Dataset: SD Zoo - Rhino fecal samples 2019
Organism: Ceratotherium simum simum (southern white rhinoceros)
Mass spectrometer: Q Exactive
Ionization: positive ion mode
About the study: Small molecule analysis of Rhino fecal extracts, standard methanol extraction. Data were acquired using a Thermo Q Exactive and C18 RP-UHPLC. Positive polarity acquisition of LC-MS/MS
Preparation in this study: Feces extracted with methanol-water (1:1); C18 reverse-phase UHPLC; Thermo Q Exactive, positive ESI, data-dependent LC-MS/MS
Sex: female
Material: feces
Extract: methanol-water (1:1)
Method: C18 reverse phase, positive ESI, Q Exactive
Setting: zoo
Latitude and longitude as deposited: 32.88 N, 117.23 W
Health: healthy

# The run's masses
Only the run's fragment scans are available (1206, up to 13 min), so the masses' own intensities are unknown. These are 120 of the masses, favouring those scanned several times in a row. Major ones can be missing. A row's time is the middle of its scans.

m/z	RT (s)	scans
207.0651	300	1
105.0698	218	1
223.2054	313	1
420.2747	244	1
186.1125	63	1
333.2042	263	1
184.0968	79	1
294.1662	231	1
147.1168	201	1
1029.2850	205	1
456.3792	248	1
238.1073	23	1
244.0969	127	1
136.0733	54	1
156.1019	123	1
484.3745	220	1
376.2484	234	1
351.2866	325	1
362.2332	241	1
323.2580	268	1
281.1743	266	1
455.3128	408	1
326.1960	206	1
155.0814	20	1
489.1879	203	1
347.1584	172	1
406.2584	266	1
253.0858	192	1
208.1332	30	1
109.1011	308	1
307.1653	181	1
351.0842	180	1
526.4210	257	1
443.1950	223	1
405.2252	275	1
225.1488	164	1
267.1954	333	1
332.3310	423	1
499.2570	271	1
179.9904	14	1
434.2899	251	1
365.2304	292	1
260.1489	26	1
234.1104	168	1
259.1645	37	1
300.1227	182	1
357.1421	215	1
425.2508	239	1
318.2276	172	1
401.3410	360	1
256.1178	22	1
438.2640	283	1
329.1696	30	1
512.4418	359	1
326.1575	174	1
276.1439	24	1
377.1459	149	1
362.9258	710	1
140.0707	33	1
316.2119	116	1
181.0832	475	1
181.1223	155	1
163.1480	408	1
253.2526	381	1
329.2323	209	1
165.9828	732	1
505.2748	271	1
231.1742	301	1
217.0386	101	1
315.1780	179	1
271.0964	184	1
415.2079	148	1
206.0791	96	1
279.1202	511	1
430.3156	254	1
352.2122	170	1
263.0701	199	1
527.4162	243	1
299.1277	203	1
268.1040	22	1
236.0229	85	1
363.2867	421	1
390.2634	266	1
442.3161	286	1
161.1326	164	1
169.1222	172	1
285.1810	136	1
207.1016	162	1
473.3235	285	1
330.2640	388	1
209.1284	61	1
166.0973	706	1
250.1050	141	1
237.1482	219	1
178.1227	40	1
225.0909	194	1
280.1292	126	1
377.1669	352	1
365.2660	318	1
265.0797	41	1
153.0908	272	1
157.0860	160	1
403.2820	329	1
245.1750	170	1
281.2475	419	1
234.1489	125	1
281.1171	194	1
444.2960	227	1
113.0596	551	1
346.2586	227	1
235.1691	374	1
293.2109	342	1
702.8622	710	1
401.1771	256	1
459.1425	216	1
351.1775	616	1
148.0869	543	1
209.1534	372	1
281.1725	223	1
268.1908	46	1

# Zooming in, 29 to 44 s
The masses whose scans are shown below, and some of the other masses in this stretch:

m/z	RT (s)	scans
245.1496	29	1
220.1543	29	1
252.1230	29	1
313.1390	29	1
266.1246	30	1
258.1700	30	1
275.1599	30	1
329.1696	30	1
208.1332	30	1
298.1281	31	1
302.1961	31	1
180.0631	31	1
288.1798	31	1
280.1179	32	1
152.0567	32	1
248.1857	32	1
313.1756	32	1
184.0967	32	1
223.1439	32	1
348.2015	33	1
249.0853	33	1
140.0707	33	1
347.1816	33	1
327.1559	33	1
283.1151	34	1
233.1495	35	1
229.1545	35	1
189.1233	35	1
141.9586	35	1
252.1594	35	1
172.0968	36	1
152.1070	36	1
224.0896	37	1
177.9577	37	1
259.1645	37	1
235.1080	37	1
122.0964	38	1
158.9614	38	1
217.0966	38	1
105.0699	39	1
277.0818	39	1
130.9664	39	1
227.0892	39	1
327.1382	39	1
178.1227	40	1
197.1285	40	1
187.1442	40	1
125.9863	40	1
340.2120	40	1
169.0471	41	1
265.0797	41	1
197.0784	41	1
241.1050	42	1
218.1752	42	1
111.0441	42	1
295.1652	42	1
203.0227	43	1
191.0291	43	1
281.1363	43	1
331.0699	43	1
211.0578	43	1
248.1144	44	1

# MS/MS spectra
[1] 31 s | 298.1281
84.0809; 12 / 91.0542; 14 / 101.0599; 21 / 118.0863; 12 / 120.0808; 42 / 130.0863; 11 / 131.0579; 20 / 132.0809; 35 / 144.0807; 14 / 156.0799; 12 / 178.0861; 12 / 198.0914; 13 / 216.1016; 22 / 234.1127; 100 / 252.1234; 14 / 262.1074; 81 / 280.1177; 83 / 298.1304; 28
Ion C14H20NO6+, likely [M+H]+ of C14H19NO6; structure open. Confidence 0.94. Likely class: Carboxylic acids and derivatives.
Ranked candidates for C14H19NO6 [M+H]+:
  O=C(O)C(Cc1ccccc1)NCC1(O)OCC(O)C1O (0.24)
  O=C(O)C(Cc1ccccc1)NCC(=O)C(O)C(O)CO (0.19)
  other (0.57)
Peak formulas, by exact mass:
  84.0809: C5H10N+
  91.0542: C7H7+
  101.0599: C5H9O2+
  118.0863: C5H12NO2+
  120.0808: C8H10N+
  130.0863: C6H12NO2+
  132.0809: C9H10N+
  144.0807: C10H10N+
  156.0799: C11H10N+
  178.0861: C10H12NO2+
  198.0914: C13H12NO+
  216.1016: C13H14NO2+
  234.1127: C13H16NO3+
  252.1234: C13H18NO4+
  262.1074: C14H16NO4+
  280.1177: C14H18NO5+
  298.1304: C14H20NO6+ precursor

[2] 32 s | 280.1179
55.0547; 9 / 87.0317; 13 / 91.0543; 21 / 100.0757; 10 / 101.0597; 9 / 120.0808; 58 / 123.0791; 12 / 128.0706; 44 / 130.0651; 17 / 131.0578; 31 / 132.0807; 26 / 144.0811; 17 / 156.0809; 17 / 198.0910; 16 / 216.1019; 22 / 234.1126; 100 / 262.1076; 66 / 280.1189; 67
Comes out with scan 1, and the two masses fit one molecule, C14H19NO6, as [M+H]+ there and [M+H-H2O]+ here. So this ion is probably C14H18NO5+.
Peak formulas, by exact mass:
  55.0547: C4H7+
  91.0543: C7H7+
  100.0757: C5H10NO+
  101.0597: C5H9O2+
  120.0808: C8H10N+
  128.0706: C6H10NO2+
  130.0651: C9H8N+
  132.0807: C9H10N+
  144.0811: C10H10N+
  156.0809: C11H10N+
  198.0910: C13H12NO+
  216.1019: C13H14NO2+
  234.1126: C13H16NO3+
  262.1076: C14H16NO4+
  280.1189: C14H18NO5+ precursor

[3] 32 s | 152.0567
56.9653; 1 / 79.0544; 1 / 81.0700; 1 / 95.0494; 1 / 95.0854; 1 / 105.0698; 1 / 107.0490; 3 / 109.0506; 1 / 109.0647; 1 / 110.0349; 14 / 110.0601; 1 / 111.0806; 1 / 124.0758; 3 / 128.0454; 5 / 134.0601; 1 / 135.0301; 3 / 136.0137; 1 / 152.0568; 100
Composition C5H6N5O+; not identified further. Confidence 1.00. Likely class: Imidazopyrimidines.
Peak formulas, by exact mass:
  110.0349: C4H4N3O+
  135.0301: C5H3N4O+
  152.0568: C5H6N5O+ precursor

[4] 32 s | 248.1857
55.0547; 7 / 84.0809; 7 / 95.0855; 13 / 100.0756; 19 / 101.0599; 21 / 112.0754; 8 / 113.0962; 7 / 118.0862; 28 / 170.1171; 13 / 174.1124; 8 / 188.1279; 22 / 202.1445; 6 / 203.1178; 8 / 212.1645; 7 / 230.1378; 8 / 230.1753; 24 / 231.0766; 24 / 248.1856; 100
Composition C12H26NO4+; not identified further. Confidence 0.95.
Peak formulas, by exact mass:
  55.0547: C4H7+
  84.0809: C5H10N+
  95.0855: C7H11+
  100.0756: C5H10NO+
  101.0599: C5H9O2+
  112.0754: C6H10NO+
  113.0962: C7H13O+
  118.0862: C5H12NO2+
  170.1171: C9H16NO2+
  174.1124: C8H16NO3+
  188.1279: C9H18NO3+
  202.1445: C10H20NO3+
  212.1645: C12H22NO2+
  230.1753: C12H24NO3+
  248.1856: C12H26NO4+ precursor

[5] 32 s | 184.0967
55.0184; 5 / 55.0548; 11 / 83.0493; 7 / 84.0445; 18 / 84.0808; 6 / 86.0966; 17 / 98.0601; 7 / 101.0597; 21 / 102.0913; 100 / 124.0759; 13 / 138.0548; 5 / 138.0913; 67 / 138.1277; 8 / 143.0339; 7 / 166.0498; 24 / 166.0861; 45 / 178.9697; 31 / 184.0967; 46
Composition C9H14NO3+; not identified further. Confidence 1.00.
Peak formulas, by exact mass:
  55.0184: C3H3O+
  55.0548: C4H7+
  83.0493: C5H7O+
  84.0445: C4H6NO+
  84.0808: C5H10N+
  86.0966: C5H12N+
  98.0601: C5H8NO+
  101.0597: C5H9O2+
  102.0913: C5H12NO+
  124.0759: C7H10NO+
  138.0548: C7H8NO2+
  138.0913: C8H12NO+
  166.0861: C9H12NO2+
  184.0967: C9H14NO3+ precursor

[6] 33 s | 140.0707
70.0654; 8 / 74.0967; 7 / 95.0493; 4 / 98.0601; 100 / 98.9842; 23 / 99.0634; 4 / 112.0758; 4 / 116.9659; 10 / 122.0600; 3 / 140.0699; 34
Composition C7H10NO2+; not identified further. Confidence 0.96.
Ranked candidates for C7H11NO3 [M+H-H2O]+:
  2-oxo-1-pyrrolidinepropionate, O=C(O)CCN1CCCC1=O (0.26)
  other (0.74)
Peak formulas, by exact mass:
  70.0654: C4H8N+
  98.0601: C5H8NO+
  140.0699: C7H10NO2+ precursor

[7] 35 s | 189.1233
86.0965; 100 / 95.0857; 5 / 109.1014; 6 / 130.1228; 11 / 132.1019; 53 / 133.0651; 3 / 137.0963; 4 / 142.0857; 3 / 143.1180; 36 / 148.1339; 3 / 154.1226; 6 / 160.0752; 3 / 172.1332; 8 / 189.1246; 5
Ion C8H17N2O3+, likely [M+H]+ of C8H16N2O3; structure open. Confidence 0.94. Likely class: Carboxylic acids and derivatives.
Ranked candidates for C8H16N2O3 [M+H]+:
  Gly-Ile, CCC(C)C(NC(=O)CN)C(=O)O (0.15)
  Gly-Leu, CC(C)CC(NC(=O)CN)C(=O)O (0.12)
  other (0.73)
Peak formulas, by exact mass:
  86.0965: C5H12N+
  95.0857: C7H11+
  130.1228: C7H16NO+
  132.1019: C6H14NO2+
  143.1180: C7H15N2O+
  189.1246: C8H17N2O3+ precursor

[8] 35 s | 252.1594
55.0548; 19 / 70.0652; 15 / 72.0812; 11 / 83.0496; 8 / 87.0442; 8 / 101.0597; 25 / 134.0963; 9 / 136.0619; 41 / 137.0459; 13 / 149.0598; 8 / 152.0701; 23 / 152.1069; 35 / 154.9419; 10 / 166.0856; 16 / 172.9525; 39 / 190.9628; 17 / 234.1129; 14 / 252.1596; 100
Tentative composition C14H22NO3+. Confidence 0.80.
Peak formulas, by exact mass:
  55.0548: C4H7+
  70.0652: C4H8N+
  72.0812: C4H10N+
  83.0496: C5H7O+
  87.0442: C4H7O2+
  101.0597: C5H9O2+
  134.0963: C9H12N+
  149.0598: C9H9O2+
  152.0701: C8H10NO2+
  152.1069: C9H14NO+
  166.0856: C9H12NO2+
  252.1596: C14H22NO3+ precursor

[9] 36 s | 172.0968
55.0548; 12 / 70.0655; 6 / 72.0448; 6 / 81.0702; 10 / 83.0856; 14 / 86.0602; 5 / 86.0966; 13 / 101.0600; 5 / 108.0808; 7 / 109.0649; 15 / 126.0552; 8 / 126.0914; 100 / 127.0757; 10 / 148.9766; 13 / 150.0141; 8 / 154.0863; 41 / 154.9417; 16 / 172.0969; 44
Composition C8H14NO3+; not identified further. Confidence 0.99.
Peak formulas, by exact mass:
  55.0548: C4H7+
  70.0655: C4H8N+
  72.0448: C3H6NO+
  81.0702: C6H9+
  83.0856: C6H11+
  86.0602: C4H8NO+
  86.0966: C5H12N+
  101.0600: C5H9O2+
  108.0808: C7H10N+
  109.0649: C7H9O+
  126.0552: C6H8NO2+
  126.0914: C7H12NO+
  127.0757: C7H11O2+
  154.0863: C8H12NO2+
  172.0969: C8H14NO3+ precursor

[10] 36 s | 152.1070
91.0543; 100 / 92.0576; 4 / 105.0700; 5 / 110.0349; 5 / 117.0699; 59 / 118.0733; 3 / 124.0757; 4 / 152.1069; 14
Composition C9H14NO+; not identified further. Confidence 1.00. Likely class: Benzene and substituted derivatives.
Peak formulas, by exact mass:
  91.0543: C7H7+
  105.0700: C8H9+
  117.0699: C9H9+
  124.0757: C7H10NO+
  152.1069: C9H14NO+ precursor

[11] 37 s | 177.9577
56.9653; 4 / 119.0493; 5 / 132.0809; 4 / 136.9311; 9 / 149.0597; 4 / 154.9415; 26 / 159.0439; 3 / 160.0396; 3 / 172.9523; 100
Likely inorganic or metal-containing ion. Confidence 0.80.

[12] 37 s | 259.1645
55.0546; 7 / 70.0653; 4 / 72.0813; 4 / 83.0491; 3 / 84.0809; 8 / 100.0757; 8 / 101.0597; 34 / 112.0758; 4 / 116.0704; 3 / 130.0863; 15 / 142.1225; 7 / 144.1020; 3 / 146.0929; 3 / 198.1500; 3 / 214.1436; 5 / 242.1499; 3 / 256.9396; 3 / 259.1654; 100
Composition C12H23N2O4+; not identified further. This scan alone may not settle the call. Confidence 0.92.
Peak formulas, by exact mass:
  55.0546: C4H7+
  70.0653: C4H8N+
  72.0813: C4H10N+
  83.0491: C5H7O+
  84.0809: C5H10N+
  100.0757: C5H10NO+
  101.0597: C5H9O2+
  112.0758: C6H10NO+
  116.0704: C5H10NO2+
  130.0863: C6H12NO2+
  142.1225: C8H16NO+
  144.1020: C7H14NO2+
  214.1436: C11H20NO3+
  259.1654: C12H23N2O4+ precursor

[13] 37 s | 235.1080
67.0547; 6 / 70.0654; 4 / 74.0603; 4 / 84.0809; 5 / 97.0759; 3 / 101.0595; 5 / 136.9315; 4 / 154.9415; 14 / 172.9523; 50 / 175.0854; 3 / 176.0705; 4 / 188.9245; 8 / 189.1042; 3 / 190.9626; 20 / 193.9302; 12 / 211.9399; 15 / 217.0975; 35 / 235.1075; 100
Tentative composition C12H15N2O3+. This scan alone may not settle the call.

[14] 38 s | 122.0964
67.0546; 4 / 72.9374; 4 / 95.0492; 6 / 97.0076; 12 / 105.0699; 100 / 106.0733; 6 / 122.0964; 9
Composition C8H12N+; not identified further. Confidence 1.00. Likely class: Benzene and substituted derivatives.
Peak formulas, by exact mass:
  105.0699: C8H9+
  122.0964: C8H12N+ precursor

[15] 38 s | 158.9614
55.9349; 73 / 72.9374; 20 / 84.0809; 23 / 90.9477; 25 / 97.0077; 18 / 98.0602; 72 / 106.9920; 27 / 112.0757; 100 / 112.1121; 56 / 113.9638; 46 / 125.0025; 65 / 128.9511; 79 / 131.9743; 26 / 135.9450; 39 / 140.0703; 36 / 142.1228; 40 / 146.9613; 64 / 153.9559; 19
Likely salt cluster ion. Confidence 0.97.

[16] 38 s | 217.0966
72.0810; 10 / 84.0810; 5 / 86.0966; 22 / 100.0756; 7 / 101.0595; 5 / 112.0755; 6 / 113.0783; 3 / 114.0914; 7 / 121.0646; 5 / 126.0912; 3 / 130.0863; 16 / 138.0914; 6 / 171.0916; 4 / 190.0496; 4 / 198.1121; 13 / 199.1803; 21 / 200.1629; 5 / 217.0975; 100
Tentative composition C12H13N2O2+. This scan alone may not settle the call.

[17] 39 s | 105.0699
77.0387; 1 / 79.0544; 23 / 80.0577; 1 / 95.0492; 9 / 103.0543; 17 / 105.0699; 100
Composition C8H9+; not identified further.

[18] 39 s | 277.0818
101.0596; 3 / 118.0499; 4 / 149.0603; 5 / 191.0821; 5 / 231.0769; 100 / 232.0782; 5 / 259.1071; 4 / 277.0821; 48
Ion C13H13N2O5+, likely [M+H]+ of C13H12N2O5; structure open. Confidence 0.75.
Peak formulas, by exact mass:
  149.0603: C9H9O2+
  191.0821: C10H11N2O2+
  231.0769: C12H11N2O3+
  277.0821: C13H13N2O5+ precursor

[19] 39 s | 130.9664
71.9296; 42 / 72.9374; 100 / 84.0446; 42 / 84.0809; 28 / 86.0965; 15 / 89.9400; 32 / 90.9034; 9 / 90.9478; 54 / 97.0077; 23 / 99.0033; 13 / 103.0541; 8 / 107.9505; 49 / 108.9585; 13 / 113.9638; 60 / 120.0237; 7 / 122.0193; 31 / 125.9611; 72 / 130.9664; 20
Likely inorganic or metal-containing ion. Confidence 0.80.

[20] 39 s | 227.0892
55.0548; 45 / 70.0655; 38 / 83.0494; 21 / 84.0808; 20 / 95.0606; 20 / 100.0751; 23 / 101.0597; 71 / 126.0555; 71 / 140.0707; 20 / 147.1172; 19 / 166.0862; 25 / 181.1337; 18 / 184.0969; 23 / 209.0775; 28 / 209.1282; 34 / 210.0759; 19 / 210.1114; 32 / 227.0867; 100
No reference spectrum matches. No confident formula. Fragments with one fitting formula: 101.0597 C5H9O2+, 95.0606 C5H7N2+, 84.0808 C5H10N+, 83.0494 C5H7O+, 70.0655 C4H8N+.

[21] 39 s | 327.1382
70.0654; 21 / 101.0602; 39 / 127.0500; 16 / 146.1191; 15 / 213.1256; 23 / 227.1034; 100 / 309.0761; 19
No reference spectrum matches. No confident formula. Fragments with one fitting formula: 127.0500 C5H7N2O2+, 101.0602 C5H9O2+, 70.0654 C4H8N+.

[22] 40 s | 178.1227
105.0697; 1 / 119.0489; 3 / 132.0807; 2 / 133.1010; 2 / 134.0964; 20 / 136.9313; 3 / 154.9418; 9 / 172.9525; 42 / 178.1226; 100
Tentative composition C11H16NO+.

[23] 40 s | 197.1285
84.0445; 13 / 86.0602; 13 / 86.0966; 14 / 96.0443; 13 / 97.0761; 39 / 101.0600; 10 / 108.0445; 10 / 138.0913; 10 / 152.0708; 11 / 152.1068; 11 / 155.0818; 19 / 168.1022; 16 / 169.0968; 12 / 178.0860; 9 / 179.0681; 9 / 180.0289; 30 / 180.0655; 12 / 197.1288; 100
Ion C10H17N2O2+, likely [M+H]+ of C10H16N2O2; structure open. Confidence 0.86.
Peak formulas, by exact mass:
  84.0445: C4H6NO+
  86.0602: C4H8NO+
  86.0966: C5H12N+
  96.0443: C5H6NO+
  97.0761: C5H9N2+
  101.0600: C5H9O2+
  108.0445: C6H6NO+
  138.0913: C8H12NO+
  152.0708: C8H10NO2+
  152.1068: C9H14NO+
  155.0818: C7H11N2O2+
  168.1022: C9H14NO2+
  169.0968: C8H13N2O2+
  197.1288: C10H17N2O2+ precursor

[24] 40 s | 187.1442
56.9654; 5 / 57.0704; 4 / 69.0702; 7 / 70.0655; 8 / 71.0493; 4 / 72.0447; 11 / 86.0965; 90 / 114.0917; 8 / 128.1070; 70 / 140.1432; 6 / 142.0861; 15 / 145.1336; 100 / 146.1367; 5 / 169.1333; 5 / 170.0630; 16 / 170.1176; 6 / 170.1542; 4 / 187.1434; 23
Level 2: N-(5-acetamidopentyl)acetamide | C9H18N2O2 | [M+H]+ | CC(=O)NCCCCCNC(C)=O A positional isomer or stereoisomer could give the same spectrum. Belongs to Organic acids and derivatives / Carboxylic acids and derivatives.
Peak formulas, by exact mass:
  69.0702: C5H9+
  72.0447: C3H6NO+
  86.0965: C5H12N+
  114.0917: C6H12NO+ from *CCCCNC(C)=O
  128.1070: C7H14NO+ from *CCCCCNC(C)=O
  145.1336: C7H17N2O+
  169.1333: C9H17N2O+
  187.1434: C9H19N2O2+ precursor

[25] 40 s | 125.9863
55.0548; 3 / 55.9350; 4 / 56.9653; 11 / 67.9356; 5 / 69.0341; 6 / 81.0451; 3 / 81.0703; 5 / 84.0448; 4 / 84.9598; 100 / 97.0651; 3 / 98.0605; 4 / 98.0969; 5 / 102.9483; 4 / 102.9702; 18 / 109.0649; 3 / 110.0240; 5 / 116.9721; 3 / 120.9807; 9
Likely calcium adduct ion: CaC3H4NO2+. Confidence 0.65.

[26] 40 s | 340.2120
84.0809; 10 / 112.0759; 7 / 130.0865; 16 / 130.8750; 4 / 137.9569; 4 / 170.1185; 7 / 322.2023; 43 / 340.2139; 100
Ion C18H30NO5+, likely [M+H]+ of C18H29NO5; structure open. Confidence 0.71.
Peak formulas, by exact mass:
  84.0809: C5H10N+
  112.0759: C6H10NO+
  130.0865: C6H12NO2+
  170.1185: C9H16NO2+
  322.2023: C18H28NO4+
  340.2139: C18H30NO5+ precursor

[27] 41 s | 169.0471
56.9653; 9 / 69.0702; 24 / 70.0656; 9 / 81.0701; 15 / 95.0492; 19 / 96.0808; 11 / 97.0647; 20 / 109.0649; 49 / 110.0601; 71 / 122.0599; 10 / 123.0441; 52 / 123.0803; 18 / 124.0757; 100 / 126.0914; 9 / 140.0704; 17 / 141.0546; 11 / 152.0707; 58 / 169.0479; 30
Ion C6H10NaO4+, likely [M+Na]+ of C6H10O4; structure open. Much of the strong signal is not assigned to this ion.

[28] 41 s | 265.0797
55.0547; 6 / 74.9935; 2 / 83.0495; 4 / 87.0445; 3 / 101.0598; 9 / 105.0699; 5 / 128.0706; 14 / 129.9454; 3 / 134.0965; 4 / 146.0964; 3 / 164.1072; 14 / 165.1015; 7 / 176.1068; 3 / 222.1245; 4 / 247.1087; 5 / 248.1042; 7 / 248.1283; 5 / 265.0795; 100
Tentative composition C10H14N2NaO5+. This ion alone may not settle the call. Confidence 0.67.
Peak formulas, by exact mass:
  55.0547: C4H7+
  83.0495: C5H7O+
  87.0445: C4H7O2+
  101.0598: C5H9O2+
  105.0699: C8H9+
  128.0706: C6H10NO2+
  134.0965: C9H12N+
  265.0795: C10H14N2NaO5+ precursor

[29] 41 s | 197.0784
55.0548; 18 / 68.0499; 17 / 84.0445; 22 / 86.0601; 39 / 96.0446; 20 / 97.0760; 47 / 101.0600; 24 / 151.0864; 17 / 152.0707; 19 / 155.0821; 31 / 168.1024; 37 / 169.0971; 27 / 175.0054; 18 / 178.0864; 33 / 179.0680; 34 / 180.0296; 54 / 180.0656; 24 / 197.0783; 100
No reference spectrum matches. No confident formula. Mass differences fit H2O to 179.0680. Fragments with one fitting formula: 152.0707 C8H10NO2+, 151.0864 C8H11N2O+, 101.0600 C5H9O2+, 86.0601 C4H8NO+, 68.0499 C4H6N+.

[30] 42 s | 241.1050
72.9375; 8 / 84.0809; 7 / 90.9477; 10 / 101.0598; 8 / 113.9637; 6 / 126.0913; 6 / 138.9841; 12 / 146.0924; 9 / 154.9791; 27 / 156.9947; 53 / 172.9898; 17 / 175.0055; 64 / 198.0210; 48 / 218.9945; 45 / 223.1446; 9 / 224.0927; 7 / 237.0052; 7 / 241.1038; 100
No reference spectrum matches. No confident formula. Fragments with one fitting formula: 146.0924 C5H12N3O2+, 101.0598 C5H9O2+, 84.0809 C5H10N+.

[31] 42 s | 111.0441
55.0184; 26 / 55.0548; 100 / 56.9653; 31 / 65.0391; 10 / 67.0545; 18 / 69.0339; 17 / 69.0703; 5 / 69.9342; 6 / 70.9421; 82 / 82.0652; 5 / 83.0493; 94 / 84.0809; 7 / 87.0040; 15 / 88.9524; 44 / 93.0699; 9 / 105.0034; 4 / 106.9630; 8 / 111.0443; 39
Appears at about the same time as scan 27, and together they fit one molecule, C6H10O4, as [M+Na]+ there and [M+H-2H2O]+ here. The ion is then C6H7O2+.
Peak formulas, by exact mass:
  55.0184: C3H3O+
  55.0548: C4H7+
  65.0391: C5H5+
  67.0545: C5H7+
  69.0339: C4H5O+
  83.0493: C5H7O+
  111.0443: C6H7O2+ precursor

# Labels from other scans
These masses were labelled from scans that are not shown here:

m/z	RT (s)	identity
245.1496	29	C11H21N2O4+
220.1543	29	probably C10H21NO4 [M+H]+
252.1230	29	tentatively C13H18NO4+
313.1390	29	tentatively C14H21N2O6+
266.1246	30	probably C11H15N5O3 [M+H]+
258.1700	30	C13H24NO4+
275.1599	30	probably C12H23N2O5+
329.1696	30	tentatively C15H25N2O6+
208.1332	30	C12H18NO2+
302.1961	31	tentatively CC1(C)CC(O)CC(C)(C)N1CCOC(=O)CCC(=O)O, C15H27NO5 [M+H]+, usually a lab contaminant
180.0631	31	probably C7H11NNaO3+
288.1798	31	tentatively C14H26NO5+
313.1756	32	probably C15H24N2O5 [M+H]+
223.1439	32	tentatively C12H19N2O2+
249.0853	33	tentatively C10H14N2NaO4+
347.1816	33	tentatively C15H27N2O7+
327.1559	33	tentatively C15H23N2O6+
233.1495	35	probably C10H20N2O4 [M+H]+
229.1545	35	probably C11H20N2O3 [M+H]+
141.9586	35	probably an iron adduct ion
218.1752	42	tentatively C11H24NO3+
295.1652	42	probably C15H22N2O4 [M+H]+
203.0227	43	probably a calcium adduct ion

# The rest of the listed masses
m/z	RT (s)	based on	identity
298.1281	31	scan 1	probably C14H19NO6 [M+H]+
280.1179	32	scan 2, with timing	probably [M+H-H2O]+ of the molecule that gives 298.1281 (C14H19NO6)
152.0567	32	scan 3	C5H6N5O+
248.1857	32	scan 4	C12H26NO4+
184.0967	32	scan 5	C9H14NO3+
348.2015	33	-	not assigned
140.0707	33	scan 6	C7H10NO2+
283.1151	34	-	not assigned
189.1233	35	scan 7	probably C8H16N2O3 [M+H]+
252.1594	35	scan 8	tentatively C14H22NO3+
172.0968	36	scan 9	C8H14NO3+
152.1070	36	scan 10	C9H14NO+
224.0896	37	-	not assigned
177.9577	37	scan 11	probably an inorganic or metal-containing ion
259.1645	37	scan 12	probably C12H23N2O4+
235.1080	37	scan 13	tentatively C12H15N2O3+
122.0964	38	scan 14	C8H12N+
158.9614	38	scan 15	probably a salt cluster ion
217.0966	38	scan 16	tentatively C12H13N2O2+
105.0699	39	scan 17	probably C8H9+
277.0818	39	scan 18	probably C13H12N2O5 [M+H]+
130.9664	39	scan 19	probably an inorganic or metal-containing ion
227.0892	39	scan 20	not assigned
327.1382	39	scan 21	not assigned
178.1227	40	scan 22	tentatively C11H16NO+
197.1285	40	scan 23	probably C10H16N2O2 [M+H]+
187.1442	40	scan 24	putatively N-(5-acetamidopentyl)acetamide, C9H18N2O2 [M+H]+
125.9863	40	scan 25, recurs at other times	probably a calcium adduct ion (perhaps background, or a peak's tail)
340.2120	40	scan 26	probably C18H29NO5 [M+H]+
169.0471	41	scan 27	probably C6H10O4 [M+Na]+ (the spectrum may be mixed)
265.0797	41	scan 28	tentatively C10H14N2NaO5+
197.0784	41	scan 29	not assigned
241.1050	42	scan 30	not assigned
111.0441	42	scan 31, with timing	probably [M+H-2H2O]+ of the molecule that gives 169.0471 (C6H10O4)
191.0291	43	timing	probably [M+2Na-H]+ of the molecule that gives 169.0471 (C6H10O4)
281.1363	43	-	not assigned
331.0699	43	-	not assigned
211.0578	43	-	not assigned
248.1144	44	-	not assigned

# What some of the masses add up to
- At 31 s, 2 masses probably come from one molecule, C14H19NO6: 298.1281 [M+H]+ and 280.1179 [M+H-H2O]+.
- At 41 s, 3 masses probably come from one molecule, C6H10O4: 169.0471 [M+Na]+, 111.0441 [M+H-2H2O]+ and 191.0291 [M+2Na-H]+.